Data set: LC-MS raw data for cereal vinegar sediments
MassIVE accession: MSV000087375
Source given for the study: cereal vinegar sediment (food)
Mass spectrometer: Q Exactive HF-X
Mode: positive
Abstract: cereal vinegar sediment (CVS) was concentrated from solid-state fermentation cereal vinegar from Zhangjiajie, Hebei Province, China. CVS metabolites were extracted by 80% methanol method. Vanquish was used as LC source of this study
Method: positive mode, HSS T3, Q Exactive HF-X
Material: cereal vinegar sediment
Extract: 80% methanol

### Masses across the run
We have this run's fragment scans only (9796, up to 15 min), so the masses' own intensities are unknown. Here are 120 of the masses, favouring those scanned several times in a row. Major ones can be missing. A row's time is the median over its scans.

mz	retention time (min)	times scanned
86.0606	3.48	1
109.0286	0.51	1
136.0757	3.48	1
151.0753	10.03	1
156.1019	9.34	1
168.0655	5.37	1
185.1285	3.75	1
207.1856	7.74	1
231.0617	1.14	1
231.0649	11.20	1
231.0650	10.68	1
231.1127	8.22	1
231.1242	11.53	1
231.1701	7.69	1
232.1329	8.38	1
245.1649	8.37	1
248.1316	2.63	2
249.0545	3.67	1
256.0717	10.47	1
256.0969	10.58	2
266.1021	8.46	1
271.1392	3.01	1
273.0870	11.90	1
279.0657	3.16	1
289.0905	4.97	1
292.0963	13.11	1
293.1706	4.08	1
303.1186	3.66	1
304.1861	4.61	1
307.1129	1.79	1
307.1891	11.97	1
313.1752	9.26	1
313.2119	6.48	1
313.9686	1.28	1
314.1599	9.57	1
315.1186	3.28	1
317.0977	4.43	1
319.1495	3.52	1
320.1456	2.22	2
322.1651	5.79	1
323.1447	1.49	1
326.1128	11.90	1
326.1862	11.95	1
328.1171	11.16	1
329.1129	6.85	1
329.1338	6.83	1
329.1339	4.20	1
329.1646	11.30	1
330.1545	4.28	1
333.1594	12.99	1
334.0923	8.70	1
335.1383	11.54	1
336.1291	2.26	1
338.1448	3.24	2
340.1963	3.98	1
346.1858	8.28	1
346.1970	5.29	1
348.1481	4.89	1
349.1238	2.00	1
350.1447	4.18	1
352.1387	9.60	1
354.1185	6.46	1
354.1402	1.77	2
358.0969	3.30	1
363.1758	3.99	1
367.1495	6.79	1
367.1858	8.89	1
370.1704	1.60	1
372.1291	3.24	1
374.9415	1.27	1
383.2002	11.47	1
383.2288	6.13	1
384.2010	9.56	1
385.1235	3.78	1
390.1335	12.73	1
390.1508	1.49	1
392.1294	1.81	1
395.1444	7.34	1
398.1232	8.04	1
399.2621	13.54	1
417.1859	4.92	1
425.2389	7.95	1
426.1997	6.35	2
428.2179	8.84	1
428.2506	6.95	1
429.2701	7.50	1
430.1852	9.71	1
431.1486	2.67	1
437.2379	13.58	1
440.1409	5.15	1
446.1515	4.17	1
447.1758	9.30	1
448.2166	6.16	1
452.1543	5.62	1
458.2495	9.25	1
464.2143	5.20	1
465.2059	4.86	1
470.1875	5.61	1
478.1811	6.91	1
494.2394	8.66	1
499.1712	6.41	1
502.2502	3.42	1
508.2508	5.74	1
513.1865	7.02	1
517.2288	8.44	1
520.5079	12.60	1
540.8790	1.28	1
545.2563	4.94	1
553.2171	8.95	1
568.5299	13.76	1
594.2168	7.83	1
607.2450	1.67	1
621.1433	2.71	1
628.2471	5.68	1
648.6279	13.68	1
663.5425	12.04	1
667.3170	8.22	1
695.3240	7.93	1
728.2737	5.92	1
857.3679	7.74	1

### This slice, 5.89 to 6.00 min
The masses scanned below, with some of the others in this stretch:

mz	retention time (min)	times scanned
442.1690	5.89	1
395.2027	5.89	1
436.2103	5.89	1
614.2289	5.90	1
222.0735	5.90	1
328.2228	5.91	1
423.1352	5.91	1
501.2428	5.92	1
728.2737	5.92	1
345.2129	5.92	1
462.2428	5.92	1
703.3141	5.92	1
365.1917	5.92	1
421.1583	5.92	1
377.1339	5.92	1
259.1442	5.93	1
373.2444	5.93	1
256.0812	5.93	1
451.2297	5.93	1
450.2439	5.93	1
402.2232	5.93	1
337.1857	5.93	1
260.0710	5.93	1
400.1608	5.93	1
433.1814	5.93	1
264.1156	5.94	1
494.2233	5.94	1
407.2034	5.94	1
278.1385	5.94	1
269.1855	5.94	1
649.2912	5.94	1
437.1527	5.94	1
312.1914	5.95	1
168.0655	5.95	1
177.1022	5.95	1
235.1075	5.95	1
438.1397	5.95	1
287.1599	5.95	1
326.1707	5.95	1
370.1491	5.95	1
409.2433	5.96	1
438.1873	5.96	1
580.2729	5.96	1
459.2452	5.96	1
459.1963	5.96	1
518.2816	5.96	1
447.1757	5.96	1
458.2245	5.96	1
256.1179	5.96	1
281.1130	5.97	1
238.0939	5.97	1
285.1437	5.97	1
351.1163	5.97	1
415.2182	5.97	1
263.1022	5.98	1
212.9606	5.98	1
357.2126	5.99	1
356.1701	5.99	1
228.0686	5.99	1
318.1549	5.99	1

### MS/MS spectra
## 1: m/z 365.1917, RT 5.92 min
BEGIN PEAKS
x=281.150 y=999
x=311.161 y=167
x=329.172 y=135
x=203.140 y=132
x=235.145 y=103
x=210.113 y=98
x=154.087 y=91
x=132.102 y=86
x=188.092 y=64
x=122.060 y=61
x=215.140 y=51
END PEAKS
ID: Likely formula C15H28N2O8 ([M+H]+, ion C15H29N2O8+). Confidence 0.83.
Assigned peaks: m/z 122.060 C7H8NO+ | m/z 132.102 C6H14NO2+ | m/z 154.087 C8H12NO2+ | m/z 188.092 C8H14NO4+ | m/z 203.140 C9H19N2O3+ | m/z 215.140 C10H19N2O3+ | m/z 235.145 C13H19N2O2+ | m/z 281.150 C14H21N2O4+ | m/z 311.161 C15H23N2O5+ | m/z 329.172 C15H25N2O6+

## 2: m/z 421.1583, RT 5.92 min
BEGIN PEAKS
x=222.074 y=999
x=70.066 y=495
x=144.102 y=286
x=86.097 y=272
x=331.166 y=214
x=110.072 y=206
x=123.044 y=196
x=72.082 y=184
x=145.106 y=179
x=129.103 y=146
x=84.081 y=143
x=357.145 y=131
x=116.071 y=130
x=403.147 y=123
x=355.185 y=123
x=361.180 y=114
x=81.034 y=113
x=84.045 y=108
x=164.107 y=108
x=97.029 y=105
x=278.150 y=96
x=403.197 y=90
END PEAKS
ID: Mass differences fit CH2O2 + H2O to 357.145. By mass alone: 144.102 C7H14NO2+, 129.103 C6H13N2O+, 123.044 C7H7O2+, 116.071 C5H10NO2+, 110.072 C5H8N3+, 97.029 C5H5O2+, 86.097 C5H12N+, 84.081 C5H10N+, 84.045 C4H6NO+, 81.034 C5H5O+, 72.082 C4H10N+, 70.066 C4H8N+. Commonly read as 110.072 (histidine immonium), 86.097 (leucine or isoleucine immonium), 70.066 (proline immonium), though other structures fit.

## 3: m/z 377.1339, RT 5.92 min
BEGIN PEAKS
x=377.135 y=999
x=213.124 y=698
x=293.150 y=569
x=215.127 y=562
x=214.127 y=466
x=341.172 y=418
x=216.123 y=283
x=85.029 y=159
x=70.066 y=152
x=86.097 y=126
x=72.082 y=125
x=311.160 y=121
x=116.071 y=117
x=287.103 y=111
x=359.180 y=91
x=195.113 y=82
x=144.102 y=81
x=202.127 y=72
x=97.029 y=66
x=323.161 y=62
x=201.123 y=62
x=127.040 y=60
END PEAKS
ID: Ion formula probably C18H21N2O7+. A better scan would help confirm this. Confidence 0.71.
Assigned peaks: m/z 70.066 C4H8N+ | m/z 72.082 C4H10N+ | m/z 85.029 C4H5O2+ | m/z 86.097 C5H12N+ | m/z 97.029 C5H5O2+ | m/z 116.071 C5H10NO2+ | m/z 127.040 C6H7O3+ | m/z 144.102 C7H14NO2+ | m/z 195.113 C10H15N2O2+ | m/z 213.124 C10H17N2O3+ | m/z 287.103 C15H15N2O4+ | m/z 293.150 C15H21N2O4+ | m/z 377.135 C18H21N2O7+ (precursor)

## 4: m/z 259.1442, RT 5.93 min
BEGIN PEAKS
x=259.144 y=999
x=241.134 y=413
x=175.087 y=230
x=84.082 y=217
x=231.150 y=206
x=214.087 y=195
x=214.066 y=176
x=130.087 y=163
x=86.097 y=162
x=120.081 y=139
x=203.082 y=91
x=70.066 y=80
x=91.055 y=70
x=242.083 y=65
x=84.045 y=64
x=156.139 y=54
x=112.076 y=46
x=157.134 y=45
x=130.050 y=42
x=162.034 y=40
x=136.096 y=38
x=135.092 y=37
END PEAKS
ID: Ion formula probably C15H19N2O2+. Confidence 0.72.
Assigned peaks: m/z 70.066 C4H8N+ | m/z 84.045 C4H6NO+ | m/z 84.082 C5H10N+ | m/z 86.097 C5H12N+ | m/z 91.055 C7H7+ | m/z 112.076 C6H10NO+ | m/z 120.081 C8H10N+ | m/z 130.087 C6H12NO2+ | m/z 135.092 C8H11N2+ | m/z 175.087 C10H11N2O+ | m/z 203.082 C11H11N2O2+ | m/z 214.087 C13H12NO2+ | m/z 231.150 C14H19N2O+ | m/z 241.134 C15H17N2O+ | m/z 259.144 C15H19N2O2+ (precursor)

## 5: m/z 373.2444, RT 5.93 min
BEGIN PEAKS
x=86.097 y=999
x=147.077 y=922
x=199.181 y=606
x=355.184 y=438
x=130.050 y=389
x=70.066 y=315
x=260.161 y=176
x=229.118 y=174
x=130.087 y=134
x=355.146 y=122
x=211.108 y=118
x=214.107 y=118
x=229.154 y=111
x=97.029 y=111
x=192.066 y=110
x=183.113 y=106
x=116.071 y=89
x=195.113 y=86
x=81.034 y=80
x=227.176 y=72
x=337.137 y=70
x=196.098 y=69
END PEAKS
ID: Likely formula C17H32N4O5 ([M+H]+, ion C17H33N4O5+). Confidence 1.00.
Assigned peaks: m/z 70.066 C4H8N+ | m/z 81.034 C5H5O+ | m/z 86.097 C5H12N+ | m/z 97.029 C5H5O2+ | m/z 116.071 C5H10NO2+ | m/z 130.050 C5H8NO3+ | m/z 130.087 C6H12NO2+ | m/z 147.077 C5H11N2O3+ | m/z 183.113 C9H15N2O2+ | m/z 192.066 C10H10NO3+ | m/z 195.113 C10H15N2O2+ | m/z 196.098 C10H14NO3+ | m/z 199.181 C11H23N2O+ | m/z 211.108 C10H15N2O3+ | m/z 227.176 C12H23N2O2+ | m/z 260.161 C11H22N3O4+

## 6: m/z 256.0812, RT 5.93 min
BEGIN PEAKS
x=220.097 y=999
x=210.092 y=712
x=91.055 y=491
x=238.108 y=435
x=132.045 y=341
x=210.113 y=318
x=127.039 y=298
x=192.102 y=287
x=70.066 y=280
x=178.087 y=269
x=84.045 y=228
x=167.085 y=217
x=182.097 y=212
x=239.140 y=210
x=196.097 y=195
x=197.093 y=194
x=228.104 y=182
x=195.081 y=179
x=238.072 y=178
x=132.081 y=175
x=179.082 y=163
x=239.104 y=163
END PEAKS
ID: Composition C11H14NO6+; not identified further. A better scan would help confirm this.

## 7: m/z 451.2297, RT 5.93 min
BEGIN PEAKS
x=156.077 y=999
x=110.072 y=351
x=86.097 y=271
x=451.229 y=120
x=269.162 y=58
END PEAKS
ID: Ion formula probably C20H31N6O6+. Confidence 0.83. Class: Polypeptides.
Assigned peaks: m/z 86.097 C5H12N+ | m/z 110.072 C5H8N3+ | m/z 156.077 C6H10N3O2+ | m/z 269.162 C12H21N4O3+ | m/z 451.229 C20H31N6O6+ (precursor)

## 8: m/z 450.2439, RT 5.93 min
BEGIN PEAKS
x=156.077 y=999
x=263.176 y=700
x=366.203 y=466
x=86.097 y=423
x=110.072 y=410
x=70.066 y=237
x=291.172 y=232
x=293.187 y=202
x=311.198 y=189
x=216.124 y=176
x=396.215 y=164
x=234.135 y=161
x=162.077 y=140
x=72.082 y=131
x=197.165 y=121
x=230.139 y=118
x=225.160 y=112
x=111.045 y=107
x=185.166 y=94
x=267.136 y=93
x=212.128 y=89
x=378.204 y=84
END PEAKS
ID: Mass differences fit 3 H2O to 396.215. By mass alone: 162.077 C6H12NO4+, 156.077 C6H10N3O2+, 111.045 C6H7O2+, 110.072 C5H8N3+, 86.097 C5H12N+, 72.082 C4H10N+, 70.066 C4H8N+. Commonly read as 110.072 (histidine immonium), 86.097 (leucine or isoleucine immonium), 70.066 (proline immonium), though other structures fit.

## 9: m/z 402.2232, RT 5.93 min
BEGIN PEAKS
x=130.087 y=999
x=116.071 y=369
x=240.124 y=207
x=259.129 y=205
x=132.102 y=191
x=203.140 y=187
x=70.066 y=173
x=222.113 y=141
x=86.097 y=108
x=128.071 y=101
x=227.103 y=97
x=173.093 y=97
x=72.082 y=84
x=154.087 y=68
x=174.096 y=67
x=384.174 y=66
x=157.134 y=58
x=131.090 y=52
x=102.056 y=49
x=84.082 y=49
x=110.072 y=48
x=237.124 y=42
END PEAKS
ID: Formula candidates: C18H32N3O7+ 0.55. Top candidate: [M+H]+ of C18H31N3O7. If C18H32N3O7+: assigned ions: 259.129 C11H19N2O5+, 240.124 C12H18NO4+, 237.124 C12H17N2O3+, 227.103 C10H15N2O4+, 222.113 C12H16NO3+, 203.140 C9H19N2O3+, 173.093 C7H13N2O3+, 157.134 C8H17N2O+, 154.087 C8H12NO2+, 132.102 C6H14NO2+, 130.087 C6H12NO2+, 128.071 C6H10NO2+, 116.071 C5H10NO2+, 110.072 C5H8N3+, 102.056 C4H8NO2+, 86.097 C5H12N+, 84.082 C5H10N+, 72.082 C4H10N+, 70.066 C4H8N+.

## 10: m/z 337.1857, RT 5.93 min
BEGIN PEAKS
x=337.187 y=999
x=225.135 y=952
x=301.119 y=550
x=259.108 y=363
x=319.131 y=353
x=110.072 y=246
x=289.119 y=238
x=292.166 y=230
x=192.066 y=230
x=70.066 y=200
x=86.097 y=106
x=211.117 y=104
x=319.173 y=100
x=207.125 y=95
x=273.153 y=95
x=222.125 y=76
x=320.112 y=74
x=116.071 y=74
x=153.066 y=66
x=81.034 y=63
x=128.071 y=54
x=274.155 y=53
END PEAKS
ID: Mass differences fit CH3NO to 292.166. By mass alone: 153.066 C7H9N2O2+, 128.071 C6H10NO2+, 116.071 C5H10NO2+, 110.072 C5H8N3+, 86.097 C5H12N+, 81.034 C5H5O+, 70.066 C4H8N+. Commonly read as 110.072 (histidine immonium), 70.066 (proline immonium), though other structures fit.

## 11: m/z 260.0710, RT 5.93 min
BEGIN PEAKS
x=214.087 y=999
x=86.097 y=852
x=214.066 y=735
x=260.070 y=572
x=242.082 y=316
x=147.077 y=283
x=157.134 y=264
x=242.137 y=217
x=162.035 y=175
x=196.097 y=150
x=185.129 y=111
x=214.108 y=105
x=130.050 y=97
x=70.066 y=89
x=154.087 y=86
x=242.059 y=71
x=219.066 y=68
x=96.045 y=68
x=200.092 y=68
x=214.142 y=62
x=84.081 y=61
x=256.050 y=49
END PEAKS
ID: Likely formula C9H13N3O4S ([M+H]+, ion C9H14N3O4S+).

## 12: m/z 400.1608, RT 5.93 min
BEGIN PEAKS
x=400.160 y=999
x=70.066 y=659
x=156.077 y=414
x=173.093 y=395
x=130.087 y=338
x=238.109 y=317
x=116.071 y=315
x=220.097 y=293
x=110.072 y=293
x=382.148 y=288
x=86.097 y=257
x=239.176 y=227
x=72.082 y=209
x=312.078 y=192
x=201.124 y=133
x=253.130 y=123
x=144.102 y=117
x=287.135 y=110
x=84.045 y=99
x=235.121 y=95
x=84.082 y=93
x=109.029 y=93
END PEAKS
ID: Mass differences fit C6H10O5 to 238.109. By mass alone: 173.093 C7H13N2O3+, 156.077 C6H10N3O2+, 130.087 C6H12NO2+, 116.071 C5H10NO2+, 110.072 C5H8N3+, 109.029 C6H5O2+, 86.097 C5H12N+, 84.082 C5H10N+, 84.045 C4H6NO+, 72.082 C4H10N+, 70.066 C4H8N+. Commonly read as 110.072 (histidine immonium), 86.097 (leucine or isoleucine immonium), 84.045 (glutamate or glutamine fragment), though other structures fit. Formula candidates: C19H22N5O5+ 0.23.

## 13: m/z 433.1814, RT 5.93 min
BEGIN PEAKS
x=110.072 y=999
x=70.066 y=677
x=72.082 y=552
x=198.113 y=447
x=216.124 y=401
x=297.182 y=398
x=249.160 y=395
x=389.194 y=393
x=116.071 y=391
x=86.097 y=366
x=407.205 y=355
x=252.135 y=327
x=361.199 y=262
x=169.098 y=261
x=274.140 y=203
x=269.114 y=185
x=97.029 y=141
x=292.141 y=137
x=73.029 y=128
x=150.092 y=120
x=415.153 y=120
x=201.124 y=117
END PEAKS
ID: Mass differences fit CO2 to 389.194. By mass alone: 169.098 C8H13N2O2+, 116.071 C5H10NO2+, 110.072 C5H8N3+, 97.029 C5H5O2+, 86.097 C5H12N+, 73.029 C3H5O2+, 72.082 C4H10N+, 70.066 C4H8N+. Commonly read as 110.072 (histidine immonium), 86.097 (leucine or isoleucine immonium), 70.066 (proline immonium), though other structures fit.

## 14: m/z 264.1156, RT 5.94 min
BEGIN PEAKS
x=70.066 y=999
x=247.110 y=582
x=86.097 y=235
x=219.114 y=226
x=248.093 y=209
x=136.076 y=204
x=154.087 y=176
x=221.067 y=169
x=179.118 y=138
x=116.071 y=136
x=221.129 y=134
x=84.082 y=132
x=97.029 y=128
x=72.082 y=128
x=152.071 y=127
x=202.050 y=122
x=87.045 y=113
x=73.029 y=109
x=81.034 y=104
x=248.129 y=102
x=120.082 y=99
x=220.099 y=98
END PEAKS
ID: By mass alone: 136.076 C8H10NO+, 120.082 C8H10N+, 86.097 C5H12N+, 84.082 C5H10N+, 81.034 C5H5O+, 72.082 C4H10N+, 70.066 C4H8N+. Commonly read as 136.076 (tyrosine immonium), 86.097 (leucine or isoleucine immonium), 70.066 (proline immonium), though other structures fit.

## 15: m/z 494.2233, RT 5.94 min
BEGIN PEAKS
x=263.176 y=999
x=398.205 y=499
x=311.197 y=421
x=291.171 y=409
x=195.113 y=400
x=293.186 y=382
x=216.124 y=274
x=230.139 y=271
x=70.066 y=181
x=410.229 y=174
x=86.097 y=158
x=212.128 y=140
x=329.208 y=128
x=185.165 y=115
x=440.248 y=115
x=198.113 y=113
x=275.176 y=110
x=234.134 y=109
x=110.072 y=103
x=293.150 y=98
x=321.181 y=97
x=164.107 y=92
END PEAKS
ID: By mass alone: 110.072 C5H8N3+, 86.097 C5H12N+, 70.066 C4H8N+. Commonly read as 86.097 (leucine or isoleucine immonium), 70.066 (proline immonium), though other structures fit.

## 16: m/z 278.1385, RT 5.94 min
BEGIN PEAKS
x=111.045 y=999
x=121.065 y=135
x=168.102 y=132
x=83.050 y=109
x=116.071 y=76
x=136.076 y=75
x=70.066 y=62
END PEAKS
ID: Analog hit: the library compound | O=C(O)C(Cc1ccc(O)cc1)NCc1ccc(CO)o1 | [M+H]+ | delta -13.9793 | +H2 -O. Likely C15H19NO4, observed as [M+H]+. The formula is firmer than the structure.
Assigned peaks: m/z 83.050 C5H7O+ | m/z 111.045 C6H7O2+ | m/z 136.076 C8H10NO+ | m/z 168.102 C9H14NO2+

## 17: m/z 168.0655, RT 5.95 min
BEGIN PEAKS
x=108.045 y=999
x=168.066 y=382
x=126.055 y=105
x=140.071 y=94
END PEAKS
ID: Likely formula C8H9NO3 ([M+H]+, ion C8H10NO3+). Confidence 0.95.
Chance of each structure for C8H9NO3 [M+H]+: 3-Hydroxyacetaminophen, CC(=O)Nc1ccc(O)c(O)c1: 0.50 | N-(1-hydroxy-4-oxocyclohexa-2,5-dien-1-yl)acetamide, CC(=O)NC1(O)C=CC(=O)C=C1: 0.03 | not listed: 0.47
Assigned peaks: m/z 108.045 C6H6NO+ | m/z 126.055 C6H8NO2+ | m/z 140.071 C7H10NO2+ | m/z 168.066 C8H10NO3+ (precursor)

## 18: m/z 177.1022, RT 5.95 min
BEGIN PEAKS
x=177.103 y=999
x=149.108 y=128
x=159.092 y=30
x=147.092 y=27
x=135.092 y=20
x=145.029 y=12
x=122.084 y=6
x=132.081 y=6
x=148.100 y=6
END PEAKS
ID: Composition C10H13N2O+; not identified further. Confidence 1.00.
Assigned peaks: m/z 132.081 C9H10N+ | m/z 135.092 C8H11N2+ | m/z 147.092 C9H11N2+ | m/z 149.108 C9H13N2+ | m/z 159.092 C10H11N2+ | m/z 177.103 C10H13N2O+ (precursor)

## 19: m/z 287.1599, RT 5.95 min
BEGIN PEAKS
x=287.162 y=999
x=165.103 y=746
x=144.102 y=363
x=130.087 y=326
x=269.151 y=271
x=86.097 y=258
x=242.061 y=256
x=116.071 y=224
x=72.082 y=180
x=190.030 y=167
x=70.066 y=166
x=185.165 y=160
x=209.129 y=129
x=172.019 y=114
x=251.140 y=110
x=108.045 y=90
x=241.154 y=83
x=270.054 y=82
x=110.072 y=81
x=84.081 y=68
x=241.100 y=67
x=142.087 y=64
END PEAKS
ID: Composition C13H23N2O5+; not identified further. Confidence 0.99. Class: Carboxylic acids and derivatives.
Assigned peaks: m/z 70.066 C4H8N+ | m/z 72.082 C4H10N+ | m/z 84.081 C5H10N+ | m/z 86.097 C5H12N+ | m/z 108.045 C6H6NO+ | m/z 116.071 C5H10NO2+ | m/z 130.087 C6H12NO2+ | m/z 142.087 C7H12NO2+ | m/z 144.102 C7H14NO2+ | m/z 165.103 C9H13N2O+ | m/z 185.165 C10H21N2O+ | m/z 209.129 C11H17N2O2+ | m/z 251.140 C13H19N2O3+ | m/z 269.151 C13H21N2O4+ | m/z 287.162 C13H23N2O5+ (precursor)

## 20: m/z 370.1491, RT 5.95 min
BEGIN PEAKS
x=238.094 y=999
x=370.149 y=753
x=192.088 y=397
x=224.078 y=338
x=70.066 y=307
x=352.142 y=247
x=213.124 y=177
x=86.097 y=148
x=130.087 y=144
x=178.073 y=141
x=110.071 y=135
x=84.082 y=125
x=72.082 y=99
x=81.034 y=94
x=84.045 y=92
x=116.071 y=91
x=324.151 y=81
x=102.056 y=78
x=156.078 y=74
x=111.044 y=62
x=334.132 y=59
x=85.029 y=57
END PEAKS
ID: Ion formula probably C17H24NO8+. This ion alone may not settle the call. Confidence 0.70.
Assigned peaks: m/z 70.066 C4H8N+ | m/z 72.082 C4H10N+ | m/z 81.034 C5H5O+ | m/z 84.045 C4H6NO+ | m/z 84.082 C5H10N+ | m/z 85.029 C4H5O2+ | m/z 86.097 C5H12N+ | m/z 102.056 C4H8NO2+ | m/z 111.044 C6H7O2+ | m/z 116.071 C5H10NO2+ | m/z 130.087 C6H12NO2+ | m/z 178.073 C6H12NO5+ | m/z 192.088 C7H14NO5+ | m/z 224.078 C7H14NO7+ | m/z 238.094 C8H16NO7+ | m/z 352.142 C17H22NO7+ | m/z 370.149 C17H24NO8+ (precursor)

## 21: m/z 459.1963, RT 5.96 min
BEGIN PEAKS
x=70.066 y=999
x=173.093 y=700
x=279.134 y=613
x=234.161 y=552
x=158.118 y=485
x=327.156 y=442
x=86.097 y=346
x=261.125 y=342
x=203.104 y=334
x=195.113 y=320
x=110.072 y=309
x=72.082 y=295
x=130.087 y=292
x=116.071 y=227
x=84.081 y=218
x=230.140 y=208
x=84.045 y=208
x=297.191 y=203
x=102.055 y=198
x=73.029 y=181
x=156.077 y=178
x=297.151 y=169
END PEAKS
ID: Mass differences fit C5H8O4 to 327.156, C6H12O6 to 279.134. Formula candidates: C19H28N6NaO6+ 0.55; C20H31N2O10+ 0.15. Top candidate: [M+Na]+ of C19H28N6O6. If C19H28N6NaO6+: fragment formulas: 261.125 C14H17N2O3+, 234.161 C13H20N3O+, 203.104 C8H15N2O4+, 195.113 C10H15N2O2+, 173.093 C7H13N2O3+, 158.118 C8H16NO2+, 156.077 C6H10N3O2+, 130.087 C6H12NO2+, 116.071 C5H10NO2+, 110.072 C5H8N3+, 102.055 C4H8NO2+, 86.097 C5H12N+, 84.081 C5H10N+, 84.045 C4H6NO+, 73.029 C3H5O2+, 72.082 C4H10N+, 70.066 C4H8N+.

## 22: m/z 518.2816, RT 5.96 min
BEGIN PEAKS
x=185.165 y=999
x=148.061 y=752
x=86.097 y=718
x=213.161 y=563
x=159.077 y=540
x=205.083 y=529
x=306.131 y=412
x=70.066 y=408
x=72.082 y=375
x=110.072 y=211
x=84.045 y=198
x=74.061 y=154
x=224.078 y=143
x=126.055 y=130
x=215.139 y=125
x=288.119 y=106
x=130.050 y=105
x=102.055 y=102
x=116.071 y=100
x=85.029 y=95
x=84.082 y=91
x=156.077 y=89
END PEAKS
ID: Likely formula C22H39N5O9 ([M+H]+, ion C22H40N5O9+). Confidence 1.00. Class: Polypeptides.
Assigned peaks: m/z 70.066 C4H8N+ | m/z 72.082 C4H10N+ | m/z 74.061 C3H8NO+ | m/z 84.045 C4H6NO+ | m/z 84.082 C5H10N+ | m/z 85.029 C4H5O2+ | m/z 86.097 C5H12N+ | m/z 102.055 C4H8NO2+ | m/z 110.072 C5H8N3+ | m/z 116.071 C5H10NO2+ | m/z 126.055 C6H8NO2+ | m/z 130.050 C5H8NO3+ | m/z 148.061 C5H10NO4+ | m/z 156.077 C6H10N3O2+ | m/z 159.077 C6H11N2O3+ | m/z 185.165 C10H21N2O+ | m/z 205.083 C7H13N2O5+ | m/z 213.161 C11H21N2O2+ | m/z 306.131 C11H20N3O7+

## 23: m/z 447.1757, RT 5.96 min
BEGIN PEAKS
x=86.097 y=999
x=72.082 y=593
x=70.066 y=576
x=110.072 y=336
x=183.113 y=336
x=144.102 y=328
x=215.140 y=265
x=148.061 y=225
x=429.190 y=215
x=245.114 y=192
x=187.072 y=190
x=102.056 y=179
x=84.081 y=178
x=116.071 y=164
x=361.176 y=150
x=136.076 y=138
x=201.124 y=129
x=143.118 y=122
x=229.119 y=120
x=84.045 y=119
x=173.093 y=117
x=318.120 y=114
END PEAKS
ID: Formula candidates: C22H27N2O8+ 0.62. Top candidate: [M+H]+ of C22H26N2O8. If C22H27N2O8+: fragment formulas: 318.120 C13H20NO8+, 245.114 C10H17N2O5+, 229.119 C10H17N2O4+, 215.140 C10H19N2O3+, 201.124 C9H17N2O3+, 187.072 C7H11N2O4+, 183.113 C9H15N2O2+, 173.093 C7H13N2O3+, 148.061 C5H10NO4+, 144.102 C7H14NO2+, 143.118 C7H15N2O+, 136.076 C8H10NO+, 116.071 C5H10NO2+, 102.056 C4H8NO2+, 86.097 C5H12N+, 84.081 C5H10N+, 84.045 C4H6NO+, 72.082 C4H10N+, 70.066 C4H8N+.

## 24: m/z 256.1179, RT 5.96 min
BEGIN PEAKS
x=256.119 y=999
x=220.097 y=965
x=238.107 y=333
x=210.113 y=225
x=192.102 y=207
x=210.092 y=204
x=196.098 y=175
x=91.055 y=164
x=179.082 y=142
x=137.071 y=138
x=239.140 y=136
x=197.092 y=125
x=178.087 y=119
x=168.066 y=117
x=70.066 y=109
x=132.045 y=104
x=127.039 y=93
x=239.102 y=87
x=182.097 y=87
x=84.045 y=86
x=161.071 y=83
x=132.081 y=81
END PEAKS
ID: Composition C12H18NO5+; not identified further. Confidence 0.98.
Assigned peaks: m/z 70.066 C4H8N+ | m/z 84.045 C4H6NO+ | m/z 91.055 C7H7+ | m/z 127.039 C6H7O3+ | m/z 132.045 C8H6NO+ | m/z 132.081 C9H10N+ | m/z 168.066 C8H10NO3+ | m/z 178.087 C10H12NO2+ | m/z 192.102 C11H14NO2+ | m/z 196.098 C10H14NO3+ | m/z 210.113 C11H16NO3+ | m/z 220.097 C12H14NO3+ | m/z 256.119 C12H18NO5+ (precursor)

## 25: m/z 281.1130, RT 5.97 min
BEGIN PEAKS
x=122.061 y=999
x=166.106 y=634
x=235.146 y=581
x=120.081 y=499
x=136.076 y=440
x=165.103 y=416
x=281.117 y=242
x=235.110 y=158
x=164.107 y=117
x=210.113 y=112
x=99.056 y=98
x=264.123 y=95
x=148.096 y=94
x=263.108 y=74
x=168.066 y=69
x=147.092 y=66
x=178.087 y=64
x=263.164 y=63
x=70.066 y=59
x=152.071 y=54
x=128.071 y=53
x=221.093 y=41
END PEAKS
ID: Likely formula C13H16N2O5 ([M+H]+, ion C13H17N2O5+). Confidence 0.95. Class: Carboxylic acids and derivatives.
Assigned peaks: m/z 70.066 C4H8N+ | m/z 99.056 C4H7N2O+ | m/z 120.081 C8H10N+ | m/z 122.061 C7H8NO+ | m/z 128.071 C6H10NO2+ | m/z 136.076 C8H10NO+ | m/z 147.092 C9H11N2+ | m/z 152.071 C8H10NO2+ | m/z 164.107 C10H14NO+ | m/z 165.103 C9H13N2O+ | m/z 168.066 C8H10NO3+ | m/z 178.087 C10H12NO2+ | m/z 210.113 C11H16NO3+ | m/z 221.093 C11H13N2O3+ | m/z 235.110 C12H15N2O3+ | m/z 281.117 C13H17N2O5+ (precursor)

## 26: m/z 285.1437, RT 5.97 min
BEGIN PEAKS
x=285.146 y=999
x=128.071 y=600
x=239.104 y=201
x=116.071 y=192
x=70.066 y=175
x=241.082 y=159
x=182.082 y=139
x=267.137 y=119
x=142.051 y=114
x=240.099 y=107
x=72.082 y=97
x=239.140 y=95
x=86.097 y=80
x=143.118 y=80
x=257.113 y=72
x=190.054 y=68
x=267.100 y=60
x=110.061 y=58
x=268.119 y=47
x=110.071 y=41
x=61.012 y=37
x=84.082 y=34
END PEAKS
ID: Composition C13H21N2O5+; not identified further. Confidence 0.99. Class: Carboxylic acids and derivatives.
Assigned peaks: m/z 70.066 C4H8N+ | m/z 72.082 C4H10N+ | m/z 84.082 C5H10N+ | m/z 86.097 C5H12N+ | m/z 110.061 C6H8NO+ | m/z 116.071 C5H10NO2+ | m/z 128.071 C6H10NO2+ | m/z 142.051 C6H8NO3+ | m/z 143.118 C7H15N2O+ | m/z 182.082 C9H12NO3+ | m/z 239.104 C11H15N2O4+ | m/z 239.140 C12H19N2O3+ | m/z 241.082 C10H13N2O5+ | m/z 268.119 C13H18NO5+ | m/z 285.146 C13H21N2O5+ (precursor)

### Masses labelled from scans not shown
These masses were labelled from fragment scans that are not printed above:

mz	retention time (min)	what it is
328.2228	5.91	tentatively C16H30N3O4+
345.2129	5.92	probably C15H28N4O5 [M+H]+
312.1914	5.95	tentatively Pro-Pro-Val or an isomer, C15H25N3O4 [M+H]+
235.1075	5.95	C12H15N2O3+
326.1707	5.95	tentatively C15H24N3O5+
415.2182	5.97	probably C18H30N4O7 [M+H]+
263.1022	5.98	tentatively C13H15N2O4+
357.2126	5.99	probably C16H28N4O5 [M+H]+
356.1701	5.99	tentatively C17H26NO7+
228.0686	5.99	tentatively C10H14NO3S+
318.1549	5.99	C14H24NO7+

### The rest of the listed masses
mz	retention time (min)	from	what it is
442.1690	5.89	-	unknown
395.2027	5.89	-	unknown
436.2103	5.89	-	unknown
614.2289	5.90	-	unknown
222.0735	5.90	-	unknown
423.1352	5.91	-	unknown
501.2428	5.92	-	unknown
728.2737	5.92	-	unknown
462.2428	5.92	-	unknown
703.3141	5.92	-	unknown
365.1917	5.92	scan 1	probably C15H28N2O8 [M+H]+
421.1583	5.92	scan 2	unknown
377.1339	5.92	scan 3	tentatively C18H21N2O7+
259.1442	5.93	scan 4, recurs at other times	tentatively C15H19N2O2+ (perhaps background, or a peak's tail)
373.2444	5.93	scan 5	probably C17H32N4O5 [M+H]+
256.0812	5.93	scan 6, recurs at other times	probably C11H14NO6+ (perhaps background, or a peak's tail)
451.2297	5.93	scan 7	tentatively C20H31N6O6+
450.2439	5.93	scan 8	unknown
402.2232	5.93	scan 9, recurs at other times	unknown (perhaps background, or a peak's tail)
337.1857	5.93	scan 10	unknown
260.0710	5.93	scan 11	probably C9H13N3O4S [M+H]+
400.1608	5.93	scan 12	unknown
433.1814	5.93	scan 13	unknown
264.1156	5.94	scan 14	unknown
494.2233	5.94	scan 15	unknown
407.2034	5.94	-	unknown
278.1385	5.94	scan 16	probably C15H19NO4 [M+H]+
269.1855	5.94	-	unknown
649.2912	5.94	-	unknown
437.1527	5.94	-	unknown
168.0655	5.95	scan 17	probably C8H9NO3 [M+H]+
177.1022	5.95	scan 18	C10H13N2O+
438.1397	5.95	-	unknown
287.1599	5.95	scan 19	C13H23N2O5+
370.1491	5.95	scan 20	tentatively C17H24NO8+
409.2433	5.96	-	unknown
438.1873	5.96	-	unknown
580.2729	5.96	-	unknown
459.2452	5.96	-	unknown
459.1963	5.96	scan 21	unknown
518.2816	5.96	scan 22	probably C22H39N5O9 [M+H]+
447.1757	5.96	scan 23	unknown
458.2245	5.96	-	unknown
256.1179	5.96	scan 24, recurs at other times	C12H18NO5+ (perhaps background, or a peak's tail)
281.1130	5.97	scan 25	probably C13H16N2O5 [M+H]+
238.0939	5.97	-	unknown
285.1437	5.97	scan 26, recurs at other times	C13H21N2O5+ (perhaps background, or a peak's tail)
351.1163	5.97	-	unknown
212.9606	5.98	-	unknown